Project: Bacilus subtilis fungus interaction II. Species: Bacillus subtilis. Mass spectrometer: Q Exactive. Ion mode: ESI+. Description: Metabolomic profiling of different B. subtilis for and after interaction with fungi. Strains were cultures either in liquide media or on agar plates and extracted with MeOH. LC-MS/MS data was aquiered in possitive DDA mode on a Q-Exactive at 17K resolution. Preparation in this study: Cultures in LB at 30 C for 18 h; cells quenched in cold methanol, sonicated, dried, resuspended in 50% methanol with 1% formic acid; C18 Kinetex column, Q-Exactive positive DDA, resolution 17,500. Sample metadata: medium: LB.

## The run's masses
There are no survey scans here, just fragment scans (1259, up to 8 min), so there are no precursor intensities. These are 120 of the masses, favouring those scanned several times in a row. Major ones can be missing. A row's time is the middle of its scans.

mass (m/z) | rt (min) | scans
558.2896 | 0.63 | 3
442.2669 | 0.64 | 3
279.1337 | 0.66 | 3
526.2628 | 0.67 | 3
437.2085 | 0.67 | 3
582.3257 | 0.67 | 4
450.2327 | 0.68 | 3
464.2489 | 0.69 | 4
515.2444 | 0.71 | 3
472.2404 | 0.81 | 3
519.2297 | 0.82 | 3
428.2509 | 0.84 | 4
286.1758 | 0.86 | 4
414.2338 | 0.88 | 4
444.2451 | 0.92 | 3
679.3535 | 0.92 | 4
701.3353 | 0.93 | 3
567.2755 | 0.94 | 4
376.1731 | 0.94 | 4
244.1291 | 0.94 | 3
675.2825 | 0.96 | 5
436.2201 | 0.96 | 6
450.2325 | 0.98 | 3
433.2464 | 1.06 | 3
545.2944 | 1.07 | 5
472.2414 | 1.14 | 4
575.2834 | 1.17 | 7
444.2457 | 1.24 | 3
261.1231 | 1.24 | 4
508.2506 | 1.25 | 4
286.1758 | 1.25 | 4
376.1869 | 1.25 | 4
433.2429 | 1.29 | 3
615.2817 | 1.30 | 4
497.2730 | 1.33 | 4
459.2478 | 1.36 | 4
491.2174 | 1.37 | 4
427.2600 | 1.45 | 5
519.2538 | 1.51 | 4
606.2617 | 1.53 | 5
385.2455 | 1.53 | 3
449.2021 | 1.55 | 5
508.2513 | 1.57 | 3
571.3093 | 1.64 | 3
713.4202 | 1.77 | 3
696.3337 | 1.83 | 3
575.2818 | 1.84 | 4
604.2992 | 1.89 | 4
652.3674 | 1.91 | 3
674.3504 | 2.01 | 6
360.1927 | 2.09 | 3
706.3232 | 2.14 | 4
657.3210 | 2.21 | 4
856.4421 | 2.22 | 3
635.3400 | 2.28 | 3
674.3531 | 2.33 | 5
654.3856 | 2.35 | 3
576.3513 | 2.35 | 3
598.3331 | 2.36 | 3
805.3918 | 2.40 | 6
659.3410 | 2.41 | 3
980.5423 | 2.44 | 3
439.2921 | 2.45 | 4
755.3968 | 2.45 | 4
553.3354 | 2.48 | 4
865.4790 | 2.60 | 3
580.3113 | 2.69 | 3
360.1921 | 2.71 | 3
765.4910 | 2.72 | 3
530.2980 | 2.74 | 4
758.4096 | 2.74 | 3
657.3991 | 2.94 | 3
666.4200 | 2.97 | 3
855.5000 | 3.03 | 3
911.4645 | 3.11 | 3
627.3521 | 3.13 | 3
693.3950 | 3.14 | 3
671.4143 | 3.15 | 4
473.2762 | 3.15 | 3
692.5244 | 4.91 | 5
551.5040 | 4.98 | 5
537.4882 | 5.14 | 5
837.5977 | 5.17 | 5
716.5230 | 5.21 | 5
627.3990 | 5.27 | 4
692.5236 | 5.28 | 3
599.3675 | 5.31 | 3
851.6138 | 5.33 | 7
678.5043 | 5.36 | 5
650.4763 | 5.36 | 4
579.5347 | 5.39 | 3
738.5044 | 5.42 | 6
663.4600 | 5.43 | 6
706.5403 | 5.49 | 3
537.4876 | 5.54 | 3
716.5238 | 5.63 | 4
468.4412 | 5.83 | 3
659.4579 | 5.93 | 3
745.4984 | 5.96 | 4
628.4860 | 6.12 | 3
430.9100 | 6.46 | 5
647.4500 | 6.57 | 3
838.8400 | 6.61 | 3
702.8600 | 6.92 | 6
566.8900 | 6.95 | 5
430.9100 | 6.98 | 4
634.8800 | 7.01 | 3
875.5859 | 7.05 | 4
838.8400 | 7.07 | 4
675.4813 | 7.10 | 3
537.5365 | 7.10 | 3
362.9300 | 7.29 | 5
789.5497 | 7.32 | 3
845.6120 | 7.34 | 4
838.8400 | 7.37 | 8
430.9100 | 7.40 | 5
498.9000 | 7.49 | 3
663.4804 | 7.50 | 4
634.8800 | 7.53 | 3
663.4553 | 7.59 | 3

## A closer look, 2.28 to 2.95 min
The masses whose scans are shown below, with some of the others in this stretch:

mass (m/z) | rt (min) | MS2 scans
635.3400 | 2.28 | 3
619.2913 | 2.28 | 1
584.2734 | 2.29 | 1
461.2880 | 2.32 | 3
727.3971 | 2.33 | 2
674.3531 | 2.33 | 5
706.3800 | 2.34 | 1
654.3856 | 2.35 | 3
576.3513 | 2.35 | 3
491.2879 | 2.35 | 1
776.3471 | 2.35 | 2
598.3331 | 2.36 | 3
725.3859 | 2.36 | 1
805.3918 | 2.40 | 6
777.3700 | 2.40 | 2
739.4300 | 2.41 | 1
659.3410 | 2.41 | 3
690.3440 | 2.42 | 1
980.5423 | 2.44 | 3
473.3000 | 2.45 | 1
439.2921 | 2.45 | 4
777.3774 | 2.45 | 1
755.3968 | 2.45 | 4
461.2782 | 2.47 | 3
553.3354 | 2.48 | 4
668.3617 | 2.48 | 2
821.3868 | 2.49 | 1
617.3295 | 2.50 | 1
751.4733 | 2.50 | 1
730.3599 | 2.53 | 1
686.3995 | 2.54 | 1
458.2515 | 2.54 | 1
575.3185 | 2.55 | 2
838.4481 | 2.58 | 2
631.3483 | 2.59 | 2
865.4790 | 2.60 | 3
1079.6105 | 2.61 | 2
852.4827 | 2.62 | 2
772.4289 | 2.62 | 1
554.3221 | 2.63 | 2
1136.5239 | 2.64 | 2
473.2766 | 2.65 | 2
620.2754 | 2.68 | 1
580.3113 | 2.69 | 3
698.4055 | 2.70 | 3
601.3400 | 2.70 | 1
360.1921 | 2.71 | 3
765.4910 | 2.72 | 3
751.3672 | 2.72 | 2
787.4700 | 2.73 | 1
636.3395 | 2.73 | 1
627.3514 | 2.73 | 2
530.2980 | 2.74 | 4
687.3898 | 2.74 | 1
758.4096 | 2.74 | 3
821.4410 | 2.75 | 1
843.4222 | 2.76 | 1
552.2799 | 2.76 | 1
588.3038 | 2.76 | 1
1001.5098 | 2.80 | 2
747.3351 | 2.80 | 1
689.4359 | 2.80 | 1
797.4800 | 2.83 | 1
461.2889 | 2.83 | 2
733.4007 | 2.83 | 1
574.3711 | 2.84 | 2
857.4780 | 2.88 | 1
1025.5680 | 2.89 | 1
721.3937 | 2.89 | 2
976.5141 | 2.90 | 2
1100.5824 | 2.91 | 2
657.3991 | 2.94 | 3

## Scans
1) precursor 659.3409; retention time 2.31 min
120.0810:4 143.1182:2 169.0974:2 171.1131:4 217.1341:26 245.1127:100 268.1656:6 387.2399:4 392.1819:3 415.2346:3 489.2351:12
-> [M+H]+ of C32H46N6O9; probably CC(NC(=O)C(N)C(C)C)C(=O)N1CCCC1C(=O)NC(Cc1ccccc1)C(=O)N1CCCC1C(=O)NC(CCC(=O)O)C(=O)O or a near isomer. Estimated probability 0.79. Class: Carboxylic acids and derivatives.
Assigned peaks:
217.1341 C13H17N2O+
268.1656 C13H22N3O3+

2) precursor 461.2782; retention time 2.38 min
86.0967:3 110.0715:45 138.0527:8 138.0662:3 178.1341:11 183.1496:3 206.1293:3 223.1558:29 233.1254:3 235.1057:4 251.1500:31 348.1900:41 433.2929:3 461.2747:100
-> C22H38N4NaO5+; most likely C22H38N4O5 as [M+Na]+. No structure assigned. Estimated probability 0.88. Class: Polypeptides. A better scan would help confirm this.
Assigned peaks:
86.0967 C5H12N+
110.0715 C5H8N3+
138.0662 C6H8N3O+
178.1341 C10H16N3+
183.1496 C10H19N2O+
206.1293 C11H16N3O+
461.2747 C22H38N4NaO5+ (precursor)
Chance of each structure for C22H38N4O5 [M+Na]+:
CC(C)CC(N)C(=O)N1CCCC1C(=O)NC(CC(C)C)C(=O)N1CCCC1C(=O)O (in silico) 0.05
CCC(C)C(NC(=O)C1CCCN1C(=O)C(N)CC(C)C)C(=O)N1CCCC1C(=O)O (in silico) 0.04
CCC(C)C(N)C(=O)N1CCCC1C(=O)NC(CC(C)C)C(=O)N1CCCC1C(=O)O (in silico) 0.03
other 0.88

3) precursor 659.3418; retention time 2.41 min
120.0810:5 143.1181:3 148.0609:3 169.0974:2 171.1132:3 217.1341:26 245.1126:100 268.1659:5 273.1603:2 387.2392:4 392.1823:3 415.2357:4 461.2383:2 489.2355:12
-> [M+H]+ of C32H46N6O9; probably CC(NC(=O)C(N)C(C)C)C(=O)N1CCCC1C(=O)NC(Cc1ccccc1)C(=O)N1CCCC1C(=O)NC(CCC(=O)O)C(=O)O or a near isomer. Estimated probability 0.79. Class: Carboxylic acids and derivatives.
Assigned peaks:
120.0810 C8H10N+
217.1341 C13H17N2O+
268.1659 C13H22N3O3+

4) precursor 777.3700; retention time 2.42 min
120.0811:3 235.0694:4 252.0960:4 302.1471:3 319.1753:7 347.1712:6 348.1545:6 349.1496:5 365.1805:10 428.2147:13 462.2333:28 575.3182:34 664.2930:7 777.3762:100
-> Tentative composition C33H54N8NaO12+. A better scan would help confirm this. Estimated probability 0.71.
Assigned peaks:
120.0811 C8H10N+
777.3762 C33H54N8NaO12+ (precursor)

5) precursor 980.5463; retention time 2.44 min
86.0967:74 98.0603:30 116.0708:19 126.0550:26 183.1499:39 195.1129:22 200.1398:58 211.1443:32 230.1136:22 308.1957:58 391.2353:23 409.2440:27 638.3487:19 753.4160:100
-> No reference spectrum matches. No formula scored well. Low-mass fragments fit 116.0708 C5H10NO2+, 86.0967 C5H12N+.

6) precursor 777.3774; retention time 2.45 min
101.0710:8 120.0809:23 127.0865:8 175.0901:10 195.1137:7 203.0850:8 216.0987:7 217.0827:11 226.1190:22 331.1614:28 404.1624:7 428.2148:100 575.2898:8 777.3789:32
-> Tentative composition C33H54N8NaO12+. A better scan would help confirm this. Estimated probability 0.73.
Assigned peaks:
101.0710 C4H9N2O+
120.0809 C8H10N+
127.0865 C6H11N2O+
777.3789 C33H54N8NaO12+ (precursor)

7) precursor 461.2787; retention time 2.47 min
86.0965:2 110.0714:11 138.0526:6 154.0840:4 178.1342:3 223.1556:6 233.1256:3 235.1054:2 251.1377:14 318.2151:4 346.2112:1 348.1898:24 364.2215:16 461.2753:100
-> C22H38N4NaO5+; most likely C22H38N4O5 as [M+Na]+. No structure assigned. Estimated probability 0.88. Class: Polypeptides. Another ion of the same compound would help confirm this.
Assigned peaks:
86.0965 C5H12N+
110.0714 C5H8N3+
154.0840 C6H13NNaO2+
178.1342 C10H16N3+
461.2753 C22H38N4NaO5+ (precursor)

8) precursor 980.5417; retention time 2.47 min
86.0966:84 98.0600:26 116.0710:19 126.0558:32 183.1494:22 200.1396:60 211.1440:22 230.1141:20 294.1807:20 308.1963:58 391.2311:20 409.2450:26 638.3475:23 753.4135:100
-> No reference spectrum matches. No formula scored well. Low-mass fragments fit 116.0710 C5H10NO2+, 86.0966 C5H12N+.

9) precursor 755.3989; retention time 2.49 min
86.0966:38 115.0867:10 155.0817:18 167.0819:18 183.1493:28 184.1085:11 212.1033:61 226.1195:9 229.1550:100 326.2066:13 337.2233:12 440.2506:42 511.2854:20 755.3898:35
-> C33H55N8O12+; most likely C33H54N8O12 as [M+H]+. No structure assigned. A better scan would help confirm this. Estimated probability 0.74.
Assigned peaks:
86.0966 C5H12N+
115.0867 C5H11N2O+
155.0817 C7H11N2O2+
167.0819 C8H11N2O2+
183.1493 C10H19N2O+
184.1085 C8H14N3O2+
212.1033 C9H14N3O3+
226.1195 C10H16N3O3+
229.1550 C11H21N2O3+
755.3898 C33H55N8O12+ (precursor)

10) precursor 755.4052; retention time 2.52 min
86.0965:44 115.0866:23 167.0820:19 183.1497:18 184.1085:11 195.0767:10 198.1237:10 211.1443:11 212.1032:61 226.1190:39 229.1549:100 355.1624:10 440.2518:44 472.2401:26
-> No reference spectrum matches. No formula scored well. Low-mass fragments fit 115.0866 C5H11N2O+, 86.0965 C5H12N+.

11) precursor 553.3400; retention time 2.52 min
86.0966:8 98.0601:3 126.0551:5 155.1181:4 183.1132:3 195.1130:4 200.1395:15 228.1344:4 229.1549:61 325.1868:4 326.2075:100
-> [M+H]+ of C26H44N6O7; a weak lead is CCC(C)C(NC(=O)C(N)CC(N)=O)C(=O)N1CCCC1C(=O)N1CCCC1C(=O)NC(CC(C)C)C(=O)O or something close to it. A better scan would help confirm this. Estimated probability 0.50.
Assigned peaks:
86.0966 C5H12N+
126.0551 C6H8NO2+
195.1130 C10H15N2O2+
200.1395 C9H18N3O2+
228.1344 C10H18N3O3+
229.1549 C11H21N2O3+
326.2075 C16H28N3O4+
Chance of each structure for C26H44N6O7 [M+H]+:
CCC(C)C(NC(=O)C(N)CC(N)=O)C(=O)N1CCCC1C(=O)N1CCCC1C(=O)NC(CC(C)C)C(=O)O 0.25
CCC(C)C(NC(=O)C1CCCN1C(=O)C1CCCN1C(=O)C(NC(=O)C(N)CC(N)=O)C(C)CC)C(=O)O (in silico) 0.07
other 0.68

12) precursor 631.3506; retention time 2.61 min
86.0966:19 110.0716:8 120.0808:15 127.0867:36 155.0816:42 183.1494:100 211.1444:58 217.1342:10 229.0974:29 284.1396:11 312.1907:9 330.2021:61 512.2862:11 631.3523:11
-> C31H47N6O8+; most likely C31H46N6O8 as [M+H]+. No structure assigned. Estimated probability 0.90. Class: Polypeptides. A better scan would help confirm this.
Assigned peaks:
86.0966 C5H12N+
110.0716 C5H8N3+
120.0808 C8H10N+
127.0867 C6H11N2O+
155.0816 C7H11N2O2+
183.1494 C10H19N2O+
211.1444 C11H19N2O2+
217.1342 C13H17N2O+
229.0974 C13H13N2O2+
284.1396 C16H18N3O2+
330.2021 C15H28N3O5+
512.2862 C27H38N5O5+
631.3523 C31H47N6O8+ (precursor)

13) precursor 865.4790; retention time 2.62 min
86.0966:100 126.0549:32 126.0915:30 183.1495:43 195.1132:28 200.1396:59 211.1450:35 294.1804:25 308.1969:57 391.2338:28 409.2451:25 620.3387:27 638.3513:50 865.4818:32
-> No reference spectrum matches. No formula scored well. Low-mass fragments fit 86.0966 C5H12N+.

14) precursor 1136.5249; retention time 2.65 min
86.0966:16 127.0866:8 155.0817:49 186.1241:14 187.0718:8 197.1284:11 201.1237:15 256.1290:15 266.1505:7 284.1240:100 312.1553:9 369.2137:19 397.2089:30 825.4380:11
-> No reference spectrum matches. No formula scored well. Low-mass fragments fit 86.0966 C5H12N+.

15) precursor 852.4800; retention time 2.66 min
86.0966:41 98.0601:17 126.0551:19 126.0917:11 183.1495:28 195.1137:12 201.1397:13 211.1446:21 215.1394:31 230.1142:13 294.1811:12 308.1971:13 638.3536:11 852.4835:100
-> Tentative composition C35H75NNaO20+. Another ion of the same compound would help confirm this. Estimated probability 0.50.
Assigned peaks:
86.0966 C5H12N+
98.0601 C5H8NO+
126.0551 C6H8NO2+
126.0917 C7H12NO+
852.4835 C35H75NNaO20+ (precursor)

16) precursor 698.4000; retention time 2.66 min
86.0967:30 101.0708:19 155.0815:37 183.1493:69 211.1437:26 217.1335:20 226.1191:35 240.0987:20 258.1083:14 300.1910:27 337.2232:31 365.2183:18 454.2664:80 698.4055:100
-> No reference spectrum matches. No formula scored well. Low-mass fragments fit 101.0708 C4H9N2O+, 86.0967 C5H12N+.

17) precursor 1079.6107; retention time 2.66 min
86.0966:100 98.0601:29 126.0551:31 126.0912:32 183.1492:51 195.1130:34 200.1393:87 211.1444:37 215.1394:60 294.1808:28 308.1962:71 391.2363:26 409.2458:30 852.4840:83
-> [M+H]+ of C49H82N12O15; a weak lead is CCC(C)C(NC(=O)C(N)CC(N)=O)C(=O)N1CCCC1C(=O)N1CCCC1C(=O)NC(CC(C)C)C(=O)NC(C(=O)NC(CCC(N)=O)C(=O)NC(C(=O)N1CCCC1C(=O)NC(C(=O)O)C(C)C)C(C)O)C(C)O or something close to it. Estimated probability 0.51.
Assigned peaks:
86.0966 C5H12N+
98.0601 C5H8NO+
126.0551 C6H8NO2+
126.0912 C7H12NO+
183.1492 C10H19N2O+
195.1130 C10H15N2O2+
200.1393 C9H18N3O2+
211.1444 C11H19N2O2+
215.1394 C10H19N2O3+
Chance of each structure for C49H82N12O15 [M+H]+:
CCC(C)C(NC(=O)C(N)CC(N)=O)C(=O)N1CCCC1C(=O)N1CCCC1C(=O)NC(CC(C)C)C(=O)NC(C(=O)NC(CCC(N)=O)C(=O)NC(C(=O)N1CCCC1C(=O)NC(C(=O)O)C(C)C)C(C)O)C(C)O 0.29
other 0.71

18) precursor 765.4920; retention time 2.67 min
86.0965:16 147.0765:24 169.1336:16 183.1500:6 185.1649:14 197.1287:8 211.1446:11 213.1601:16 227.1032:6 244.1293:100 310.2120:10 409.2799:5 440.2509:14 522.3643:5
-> C37H65N8O9+; most likely C37H64N8O9 as [M+H]+. No structure assigned. Estimated probability 0.76.
Assigned peaks:
86.0965 C5H12N+
147.0765 C5H11N2O3+
169.1336 C9H17N2O+
183.1500 C10H19N2O+
185.1649 C10H21N2O+
197.1287 C10H17N2O2+
211.1446 C11H19N2O2+
213.1601 C11H21N2O2+
310.2120 C16H28N3O3+

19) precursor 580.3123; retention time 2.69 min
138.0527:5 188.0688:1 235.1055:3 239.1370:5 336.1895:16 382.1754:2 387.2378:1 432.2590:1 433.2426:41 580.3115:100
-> [M+Na]+ of C29H43N5O6; probably CC(C)C(N)C(=O)NC(C(=O)N1CCCC1C(=O)N1CCCC1C(=O)NC(Cc1ccccc1)C(=O)O)C(C)C or a near isomer. Estimated probability 0.78. Class: Polypeptides.
Assigned peaks:
138.0527 C5H9NNaO2+
580.3115 C29H43N5NaO6+ (precursor)

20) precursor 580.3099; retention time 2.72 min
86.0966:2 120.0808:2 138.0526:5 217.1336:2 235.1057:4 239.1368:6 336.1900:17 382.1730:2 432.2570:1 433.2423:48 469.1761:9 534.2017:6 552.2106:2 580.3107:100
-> [M+Na]+ of C29H43N5O6; probably CC(C)C(N)C(=O)NC(C(=O)N1CCCC1C(=O)N1CCCC1C(=O)NC(Cc1ccccc1)C(=O)O)C(C)C or a near isomer. Estimated probability 0.76. Class: Polypeptides.

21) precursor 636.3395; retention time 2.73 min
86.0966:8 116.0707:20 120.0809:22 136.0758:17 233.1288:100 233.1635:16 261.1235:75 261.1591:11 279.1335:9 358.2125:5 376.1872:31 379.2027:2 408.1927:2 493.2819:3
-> C34H46N5O7+; most likely C34H45N5O7 as [M+H]+. No structure assigned. A better scan would help confirm this. Estimated probability 0.84.
Assigned peaks:
86.0966 C5H12N+
116.0707 C5H10NO2+
120.0809 C8H10N+
136.0758 C8H10NO+
233.1288 C13H17N2O2+
261.1235 C14H17N2O3+
261.1591 C15H21N2O2+
279.1335 C14H19N2O4+
376.1872 C19H26N3O5+

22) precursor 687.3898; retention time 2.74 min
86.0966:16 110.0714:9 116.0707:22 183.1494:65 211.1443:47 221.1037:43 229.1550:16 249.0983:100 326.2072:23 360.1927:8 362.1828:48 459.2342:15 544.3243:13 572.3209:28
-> Tentative composition C33H51N8O8+. A better scan would help confirm this. Estimated probability 0.69.
Assigned peaks:
86.0966 C5H12N+
110.0714 C5H8N3+
116.0707 C5H10NO2+
183.1494 C10H19N2O+
211.1443 C11H19N2O2+
229.1550 C11H21N2O3+

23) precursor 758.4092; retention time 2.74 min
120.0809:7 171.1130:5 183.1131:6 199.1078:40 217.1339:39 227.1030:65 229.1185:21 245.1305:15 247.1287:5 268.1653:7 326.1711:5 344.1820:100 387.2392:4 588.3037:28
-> C37H56N7O10+; most likely C37H55N7O10 as [M+H]+. No structure assigned. Estimated probability 0.82.
Assigned peaks:
120.0809 C8H10N+
171.1130 C8H15N2O2+
183.1131 C9H15N2O2+
199.1078 C9H15N2O3+
217.1339 C13H17N2O+
268.1653 C13H22N3O3+
Chance of each structure for C37H55N7O10 [M+H]+:
CC(NC(=O)C(N)C(C)C)C(=O)N1CCCC1C(=O)NC(Cc1ccccc1)C(=O)N1CCCC1C(=O)NC(CCC(=O)O)C(=O)NC(C(=O)O)C(C)C (in silico) 0.15
other 0.85

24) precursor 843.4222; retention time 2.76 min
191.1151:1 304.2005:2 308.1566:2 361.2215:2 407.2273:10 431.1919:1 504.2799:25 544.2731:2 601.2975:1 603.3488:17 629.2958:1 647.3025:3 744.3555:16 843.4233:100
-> Tentative composition C38H60N8NaO12+. Estimated probability 0.58.
Chance of each structure for C38H60N8O12 [M+Na]+:
CC(C)CC(NC(=O)C(NC(=O)C1CCCN1C(=O)C(CCC(=O)O)NC(=O)C1CCC(=O)N1)C(C)C)C(=O)NCC(=O)N1CCCC1C(=O)NC(C(=O)O)C(C)C (in silico) 0.10
other 0.90

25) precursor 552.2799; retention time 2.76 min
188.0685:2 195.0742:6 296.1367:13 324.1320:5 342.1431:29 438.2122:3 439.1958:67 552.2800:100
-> [M+Na]+ of C27H39N5O6; a weak lead is CC(C)CC(NC(=O)C1CCCN1C(=O)C(Cc1ccccc1)NC(=O)C1CCCN1C(=O)CN)C(=O)O or something close to it. Estimated probability 0.52. Class: Polypeptides.

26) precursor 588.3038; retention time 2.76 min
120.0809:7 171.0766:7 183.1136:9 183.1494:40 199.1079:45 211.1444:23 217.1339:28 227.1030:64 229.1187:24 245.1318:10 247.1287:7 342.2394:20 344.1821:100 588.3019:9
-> C29H42N5O8+; most likely C29H41N5O8 as [M+H]+. No structure assigned. Estimated probability 0.77.
Assigned peaks:
120.0809 C8H10N+
171.0766 C7H11N2O3+
183.1136 C9H15N2O2+
183.1494 C10H19N2O+
199.1079 C9H15N2O3+
211.1444 C11H19N2O2+
217.1339 C13H17N2O+
227.1030 C10H15N2O4+
229.1187 C10H17N2O4+
245.1318 C19H17+
247.1287 C10H19N2O5+
342.2394 C17H32N3O4+
344.1821 C15H26N3O6+
588.3019 C29H42N5O8+ (precursor)
Chance of each structure for C29H41N5O8 [M+H]+:
CC(C)C(NC(=O)C(CCC(=O)O)NC(=O)C1CCCN1C(=O)C(Cc1ccccc1)NC(=O)C1CCCN1)C(=O)O (in silico) 0.22
other 0.78

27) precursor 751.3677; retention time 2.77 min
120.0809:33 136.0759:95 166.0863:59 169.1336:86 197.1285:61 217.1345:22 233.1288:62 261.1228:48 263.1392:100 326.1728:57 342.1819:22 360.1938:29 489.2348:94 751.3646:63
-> [M+H]+ of C38H50N6O10; probably CC(C)C(NC(=O)C1CCCN1C(=O)C(N)Cc1ccc(O)cc1)C(=O)NC(CCC(=O)O)C(=O)N1CCCC1C(=O)NC(Cc1ccccc1)C(=O)O or a near isomer. Estimated probability 0.79. Class: Carboxylic acids and derivatives.
Assigned peaks:
120.0809 C8H10N+
136.0759 C8H10NO+
166.0863 C9H12NO2+
169.1336 C9H17N2O+
197.1285 C10H17N2O2+
217.1345 C13H17N2O+
233.1288 C13H17N2O2+
261.1228 C14H17N2O3+
263.1392 C14H19N2O3+
342.1819 C19H24N3O3+
751.3646 C38H51N6O10+ (precursor)

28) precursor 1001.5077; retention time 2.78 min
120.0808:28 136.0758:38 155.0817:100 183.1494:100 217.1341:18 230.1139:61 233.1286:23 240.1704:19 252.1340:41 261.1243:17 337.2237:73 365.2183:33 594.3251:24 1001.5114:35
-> [M+H]+ of C50H68N10O12; a weak lead is CCC(C)C(NC(=O)C1CCCN1C(=O)CNC(=O)C1CCCN1C(=O)C(Cc1ccccc1)NC(=O)C1CCCN1C(=O)C(N)Cc1ccc(O)cc1)C(=O)N1CCCC1C(=O)NC(CC(N)=O)C(=O)O or something close to it. Estimated probability 0.52.
Assigned peaks:
120.0808 C8H10N+
136.0758 C8H10NO+
155.0817 C7H11N2O2+
183.1494 C10H19N2O+
217.1341 C13H17N2O+
233.1286 C13H17N2O2+
1001.5114 C50H69N10O12+ (precursor)
Chance of each structure for C50H68N10O12 [M+H]+:
CCC(C)C(NC(=O)C1CCCN1C(=O)CNC(=O)C1CCCN1C(=O)C(Cc1ccccc1)NC(=O)C1CCCN1C(=O)C(N)Cc1ccc(O)cc1)C(=O)N1CCCC1C(=O)NC(CC(N)=O)C(=O)O 0.39
other 0.61

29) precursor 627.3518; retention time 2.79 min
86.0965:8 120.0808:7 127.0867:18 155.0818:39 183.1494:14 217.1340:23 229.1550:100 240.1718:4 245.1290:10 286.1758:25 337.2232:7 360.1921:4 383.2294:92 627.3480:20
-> [M+H]+ of C32H46N6O7; probably Isoleucine, L-prolyl-phenylalanyl-prolylglycyl-prolyl-, CCC(C)C(NC(=O)C1CCCN1C(=O)CNC(=O)C1CCCN1C(=O)C(Cc1ccccc1)NC(=O)C1CCCN1)C(=O)O or a near isomer. Estimated probability 0.72. Class: Polypeptides.
Assigned peaks:
86.0965 C5H12N+
120.0808 C8H10N+
127.0867 C6H11N2O+
155.0818 C7H11N2O2+
183.1494 C10H19N2O+
217.1340 C13H17N2O+
229.1550 C11H21N2O3+
240.1718 C12H22N3O2+
245.1290 C14H17N2O2+
286.1758 C13H24N3O4+
360.1921 C19H26N3O4+
383.2294 C18H31N4O5+
627.3480 C32H47N6O7+ (precursor)

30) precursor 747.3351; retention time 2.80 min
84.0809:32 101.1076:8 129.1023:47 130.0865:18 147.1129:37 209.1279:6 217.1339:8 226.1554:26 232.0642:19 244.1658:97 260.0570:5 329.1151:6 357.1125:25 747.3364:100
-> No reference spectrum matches. No formula scored well. Low-mass fragments fit 101.1076 C5H13N2+, 84.0809 C5H10N+.

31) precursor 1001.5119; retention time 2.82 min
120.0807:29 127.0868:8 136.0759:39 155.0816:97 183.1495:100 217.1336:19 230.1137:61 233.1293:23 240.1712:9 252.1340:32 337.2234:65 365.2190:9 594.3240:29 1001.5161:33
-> [M+H]+ of C50H68N10O12; a weak lead is CCC(C)C(NC(=O)C1CCCN1C(=O)CNC(=O)C1CCCN1C(=O)C(Cc1ccccc1)NC(=O)C1CCCN1C(=O)C(N)Cc1ccc(O)cc1)C(=O)N1CCCC1C(=O)NC(CC(N)=O)C(=O)O or something close to it. Estimated probability 0.52.
Assigned peaks:
120.0807 C8H10N+
127.0868 C6H11N2O+
136.0759 C8H10NO+
155.0816 C7H11N2O2+
183.1495 C10H19N2O+
217.1336 C13H17N2O+
233.1293 C13H17N2O2+
240.1712 C12H22N3O2+
1001.5161 C50H69N10O12+ (precursor)
Chance of each structure for C50H68N10O12 [M+H]+:
CCC(C)C(NC(=O)C1CCCN1C(=O)CNC(=O)C1CCCN1C(=O)C(Cc1ccccc1)NC(=O)C1CCCN1C(=O)C(N)Cc1ccc(O)cc1)C(=O)N1CCCC1C(=O)NC(CC(N)=O)C(=O)O 0.39
other 0.61

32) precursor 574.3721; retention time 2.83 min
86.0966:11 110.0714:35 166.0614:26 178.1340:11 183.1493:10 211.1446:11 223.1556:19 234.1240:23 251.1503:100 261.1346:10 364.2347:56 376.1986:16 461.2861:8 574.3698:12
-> C29H48N7O5+; most likely C29H47N7O5 as [M+H]+. No structure assigned. Estimated probability 0.90. Class: Carboxylic acids and derivatives.
Assigned peaks:
86.0966 C5H12N+
110.0714 C5H8N3+
166.0614 C7H8N3O2+
178.1340 C10H16N3+
183.1493 C10H19N2O+
211.1446 C11H19N2O2+
234.1240 C12H16N3O2+
251.1503 C12H19N4O2+
261.1346 C13H17N4O2+
364.2347 C18H30N5O3+
376.1986 C18H26N5O4+
461.2861 C23H37N6O4+
574.3698 C29H48N7O5+ (precursor)

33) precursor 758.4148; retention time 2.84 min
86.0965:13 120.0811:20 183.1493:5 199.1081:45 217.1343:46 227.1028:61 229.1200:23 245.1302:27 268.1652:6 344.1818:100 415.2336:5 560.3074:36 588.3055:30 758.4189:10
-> C37H56N7O10+; most likely C37H55N7O10 as [M+H]+. No structure assigned. Estimated probability 0.80.
Assigned peaks:
86.0965 C5H12N+
120.0811 C8H10N+
183.1493 C10H19N2O+
199.1081 C9H15N2O3+
217.1343 C13H17N2O+
245.1302 C14H17N2O2+
268.1652 C13H22N3O3+
Chance of each structure for C37H55N7O10 [M+H]+:
CC(NC(=O)C(N)C(C)C)C(=O)N1CCCC1C(=O)NC(Cc1ccccc1)C(=O)N1CCCC1C(=O)NC(CCC(=O)O)C(=O)NC(C(=O)O)C(C)C (in silico) 0.15
other 0.85

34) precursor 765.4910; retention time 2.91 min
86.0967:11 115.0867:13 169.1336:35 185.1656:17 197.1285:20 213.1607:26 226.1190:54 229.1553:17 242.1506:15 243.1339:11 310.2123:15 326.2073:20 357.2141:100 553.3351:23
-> C37H65N8O9+; most likely C37H64N8O9 as [M+H]+. No structure assigned. Estimated probability 0.80.
Assigned peaks:
86.0967 C5H12N+
115.0867 C5H11N2O+
169.1336 C9H17N2O+
185.1656 C10H21N2O+
197.1285 C10H17N2O2+
213.1607 C11H21N2O2+
226.1190 C10H16N3O3+
229.1553 C11H21N2O3+
242.1506 C11H20N3O3+
310.2123 C16H28N3O3+

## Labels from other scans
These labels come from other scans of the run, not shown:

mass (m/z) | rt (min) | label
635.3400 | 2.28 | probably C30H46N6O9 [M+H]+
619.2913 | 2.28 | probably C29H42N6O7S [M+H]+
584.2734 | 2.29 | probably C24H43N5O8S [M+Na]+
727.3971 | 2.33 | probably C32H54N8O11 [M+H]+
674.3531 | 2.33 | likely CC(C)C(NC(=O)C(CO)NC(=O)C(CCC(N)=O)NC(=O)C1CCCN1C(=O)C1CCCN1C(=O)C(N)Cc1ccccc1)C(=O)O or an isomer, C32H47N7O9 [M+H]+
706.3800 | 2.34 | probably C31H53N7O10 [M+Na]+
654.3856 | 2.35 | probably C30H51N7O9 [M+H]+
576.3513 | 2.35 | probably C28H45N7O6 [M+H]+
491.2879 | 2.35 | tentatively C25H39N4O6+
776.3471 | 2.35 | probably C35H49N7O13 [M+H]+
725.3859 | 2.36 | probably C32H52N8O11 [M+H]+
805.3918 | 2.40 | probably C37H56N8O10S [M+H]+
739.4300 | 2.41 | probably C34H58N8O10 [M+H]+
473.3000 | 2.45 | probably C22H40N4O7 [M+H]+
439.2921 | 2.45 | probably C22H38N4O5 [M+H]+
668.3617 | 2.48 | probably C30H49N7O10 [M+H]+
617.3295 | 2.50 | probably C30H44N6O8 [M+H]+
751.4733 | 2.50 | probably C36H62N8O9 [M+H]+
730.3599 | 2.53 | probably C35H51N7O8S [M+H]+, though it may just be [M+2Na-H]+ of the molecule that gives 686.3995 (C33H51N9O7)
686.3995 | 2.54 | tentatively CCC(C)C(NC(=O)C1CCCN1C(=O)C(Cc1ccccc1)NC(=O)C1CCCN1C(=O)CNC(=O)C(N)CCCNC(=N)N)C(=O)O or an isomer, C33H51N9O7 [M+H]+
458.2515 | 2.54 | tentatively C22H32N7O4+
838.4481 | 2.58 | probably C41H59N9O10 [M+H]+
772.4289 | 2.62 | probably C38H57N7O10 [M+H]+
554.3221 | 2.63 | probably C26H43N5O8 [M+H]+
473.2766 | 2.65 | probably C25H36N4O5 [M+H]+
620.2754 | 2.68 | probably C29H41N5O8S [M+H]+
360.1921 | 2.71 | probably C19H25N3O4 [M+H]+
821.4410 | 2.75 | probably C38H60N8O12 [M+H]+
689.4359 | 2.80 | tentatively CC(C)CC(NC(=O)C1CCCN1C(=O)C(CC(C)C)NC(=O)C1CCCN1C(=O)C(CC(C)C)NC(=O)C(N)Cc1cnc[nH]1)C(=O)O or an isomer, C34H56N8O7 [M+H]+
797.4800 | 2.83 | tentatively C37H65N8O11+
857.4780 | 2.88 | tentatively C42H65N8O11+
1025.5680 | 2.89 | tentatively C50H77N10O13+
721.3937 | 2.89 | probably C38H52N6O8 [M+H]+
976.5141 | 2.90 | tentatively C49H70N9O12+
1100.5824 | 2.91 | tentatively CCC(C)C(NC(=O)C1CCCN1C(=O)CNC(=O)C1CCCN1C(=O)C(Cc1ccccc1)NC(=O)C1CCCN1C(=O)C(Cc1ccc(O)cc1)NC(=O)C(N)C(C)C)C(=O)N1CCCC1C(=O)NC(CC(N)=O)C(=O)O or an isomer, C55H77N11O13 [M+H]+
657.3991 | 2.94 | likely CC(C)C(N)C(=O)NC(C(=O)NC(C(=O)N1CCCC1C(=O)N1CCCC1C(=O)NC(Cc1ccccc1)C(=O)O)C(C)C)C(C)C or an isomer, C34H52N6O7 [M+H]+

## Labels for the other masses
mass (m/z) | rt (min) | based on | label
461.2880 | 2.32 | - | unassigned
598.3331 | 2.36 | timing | probably [M+Na]+ of the molecule that gives 576.3513 (C28H45N7O6)
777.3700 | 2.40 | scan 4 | tentatively C33H54N8NaO12+
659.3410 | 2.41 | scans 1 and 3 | likely CC(NC(=O)C(N)C(C)C)C(=O)N1CCCC1C(=O)NC(Cc1ccccc1)C(=O)N1CCCC1C(=O)NC(CCC(=O)O)C(=O)O or an isomer, C32H46N6O9 [M+H]+
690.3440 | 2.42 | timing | probably [M+Na]+ of the molecule that gives 668.3617 (C30H49N7O10)
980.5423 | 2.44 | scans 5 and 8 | unassigned
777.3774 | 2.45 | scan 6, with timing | probably [M+Na]+ of the molecule that gives 755.3968 (C33H54N8O12)
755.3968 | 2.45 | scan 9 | probably C33H54N8O12 [M+H]+
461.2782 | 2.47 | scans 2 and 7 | probably C22H38N4O5 [M+Na]+
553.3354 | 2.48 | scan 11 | tentatively CCC(C)C(NC(=O)C(N)CC(N)=O)C(=O)N1CCCC1C(=O)N1CCCC1C(=O)NC(CC(C)C)C(=O)O or an isomer, C26H44N6O7 [M+H]+
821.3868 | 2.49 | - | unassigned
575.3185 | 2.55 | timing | probably [M+Na]+ of the molecule that gives 553.3354 (C26H44N6O7)
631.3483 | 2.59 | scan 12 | probably C31H46N6O8 [M+H]+
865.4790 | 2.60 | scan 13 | unassigned
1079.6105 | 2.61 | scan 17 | tentatively CCC(C)C(NC(=O)C(N)CC(N)=O)C(=O)N1CCCC1C(=O)N1CCCC1C(=O)NC(CC(C)C)C(=O)NC(C(=O)NC(CCC(N)=O)C(=O)NC(C(=O)N1CCCC1C(=O)NC(C(=O)O)C(C)C)C(C)O)C(C)O or an isomer, C49H82N12O15 [M+H]+
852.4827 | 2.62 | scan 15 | tentatively C35H75NNaO20+
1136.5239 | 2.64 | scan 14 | unassigned
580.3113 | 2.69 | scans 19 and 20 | likely CC(C)C(N)C(=O)NC(C(=O)N1CCCC1C(=O)N1CCCC1C(=O)NC(Cc1ccccc1)C(=O)O)C(C)C or an isomer, C29H43N5O6 [M+Na]+
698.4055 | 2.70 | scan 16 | unassigned
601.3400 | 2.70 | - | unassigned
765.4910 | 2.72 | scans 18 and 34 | probably C37H64N8O9 [M+H]+
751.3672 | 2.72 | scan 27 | likely CC(C)C(NC(=O)C1CCCN1C(=O)C(N)Cc1ccc(O)cc1)C(=O)NC(CCC(=O)O)C(=O)N1CCCC1C(=O)NC(Cc1ccccc1)C(=O)O or an isomer, C38H50N6O10 [M+H]+
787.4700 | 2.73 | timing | probably [M+Na]+ of the molecule that gives 765.4910 (C37H64N8O9)
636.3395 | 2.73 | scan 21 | probably C34H45N5O7 [M+H]+
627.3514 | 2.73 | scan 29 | likely Isoleucine, L-prolyl-phenylalanyl-prolylglycyl-prolyl- or an isomer, C32H46N6O7 [M+H]+
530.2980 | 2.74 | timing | probably [M+H]+ of the molecule that gives 552.2799 (C27H39N5O6)
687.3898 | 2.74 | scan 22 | tentatively C33H51N8O8+
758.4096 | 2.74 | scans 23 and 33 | probably C37H55N7O10 [M+H]+
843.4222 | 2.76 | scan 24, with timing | probably [M+Na]+ of the molecule that gives 821.4410 (C38H60N8O12)
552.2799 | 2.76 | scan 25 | tentatively CC(C)CC(NC(=O)C1CCCN1C(=O)C(Cc1ccccc1)NC(=O)C1CCCN1C(=O)CN)C(=O)O or an isomer, C27H39N5O6 [M+Na]+
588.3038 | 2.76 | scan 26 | probably C29H41N5O8 [M+H]+
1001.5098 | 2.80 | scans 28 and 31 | tentatively CCC(C)C(NC(=O)C1CCCN1C(=O)CNC(=O)C1CCCN1C(=O)C(Cc1ccccc1)NC(=O)C1CCCN1C(=O)C(N)Cc1ccc(O)cc1)C(=O)N1CCCC1C(=O)NC(CC(N)=O)C(=O)O or an isomer, C50H68N10O12 [M+H]+
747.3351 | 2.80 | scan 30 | unassigned
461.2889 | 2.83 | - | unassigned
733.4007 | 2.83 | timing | probably [M+2Na-H]+ of the molecule that gives 689.4359 (C34H56N8O7)
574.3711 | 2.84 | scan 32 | probably C29H47N7O5 [M+H]+

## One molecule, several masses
- At 2.35 min, 2 masses probably come from one molecule, C28H45N7O6: 576.3513 [M+H]+ and 598.3331 [M+Na]+.
- At 2.45 min, 2 masses probably come from one molecule, C33H54N8O12: 755.3968 [M+H]+ and 777.3774 [M+Na]+.
- At 2.48 min, 2 masses probably come from one molecule, tentatively CCC(C)C(NC(=O)C(N)CC(N)=O)C(=O)N1CCCC1C(=O)N1CCCC1C(=O)NC(CC(C)C)C(=O)O or an isomer (C26H44N6O7): 553.3354 [M+H]+ and 575.3185 [M+Na]+.
- At 2.48 min, 2 masses probably come from one molecule, C30H49N7O10: 668.3617 [M+H]+ and 690.3440 [M+Na]+.
- At 2.72 min, 2 masses probably come from one molecule, C37H64N8O9: 765.4910 [M+H]+ and 787.4700 [M+Na]+.
- At 2.75 min, 2 masses probably come from one molecule, C38H60N8O12: 821.4410 [M+H]+ and 843.4222 [M+Na]+.
- At 2.76 min, 2 masses probably come from one molecule, tentatively CC(C)CC(NC(=O)C1CCCN1C(=O)C(Cc1ccccc1)NC(=O)C1CCCN1C(=O)CN)C(=O)O or an isomer (C27H39N5O6): 552.2799 [M+Na]+ and 530.2980 [M+H]+.
- At 2.80 min, 2 masses probably come from one molecule, tentatively CC(C)CC(NC(=O)C1CCCN1C(=O)C(CC(C)C)NC(=O)C1CCCN1C(=O)C(CC(C)C)NC(=O)C(N)Cc1cnc[nH]1)C(=O)O or an isomer (C34H56N8O7): 689.4359 [M+H]+ and 733.4007 [M+2Na-H]+.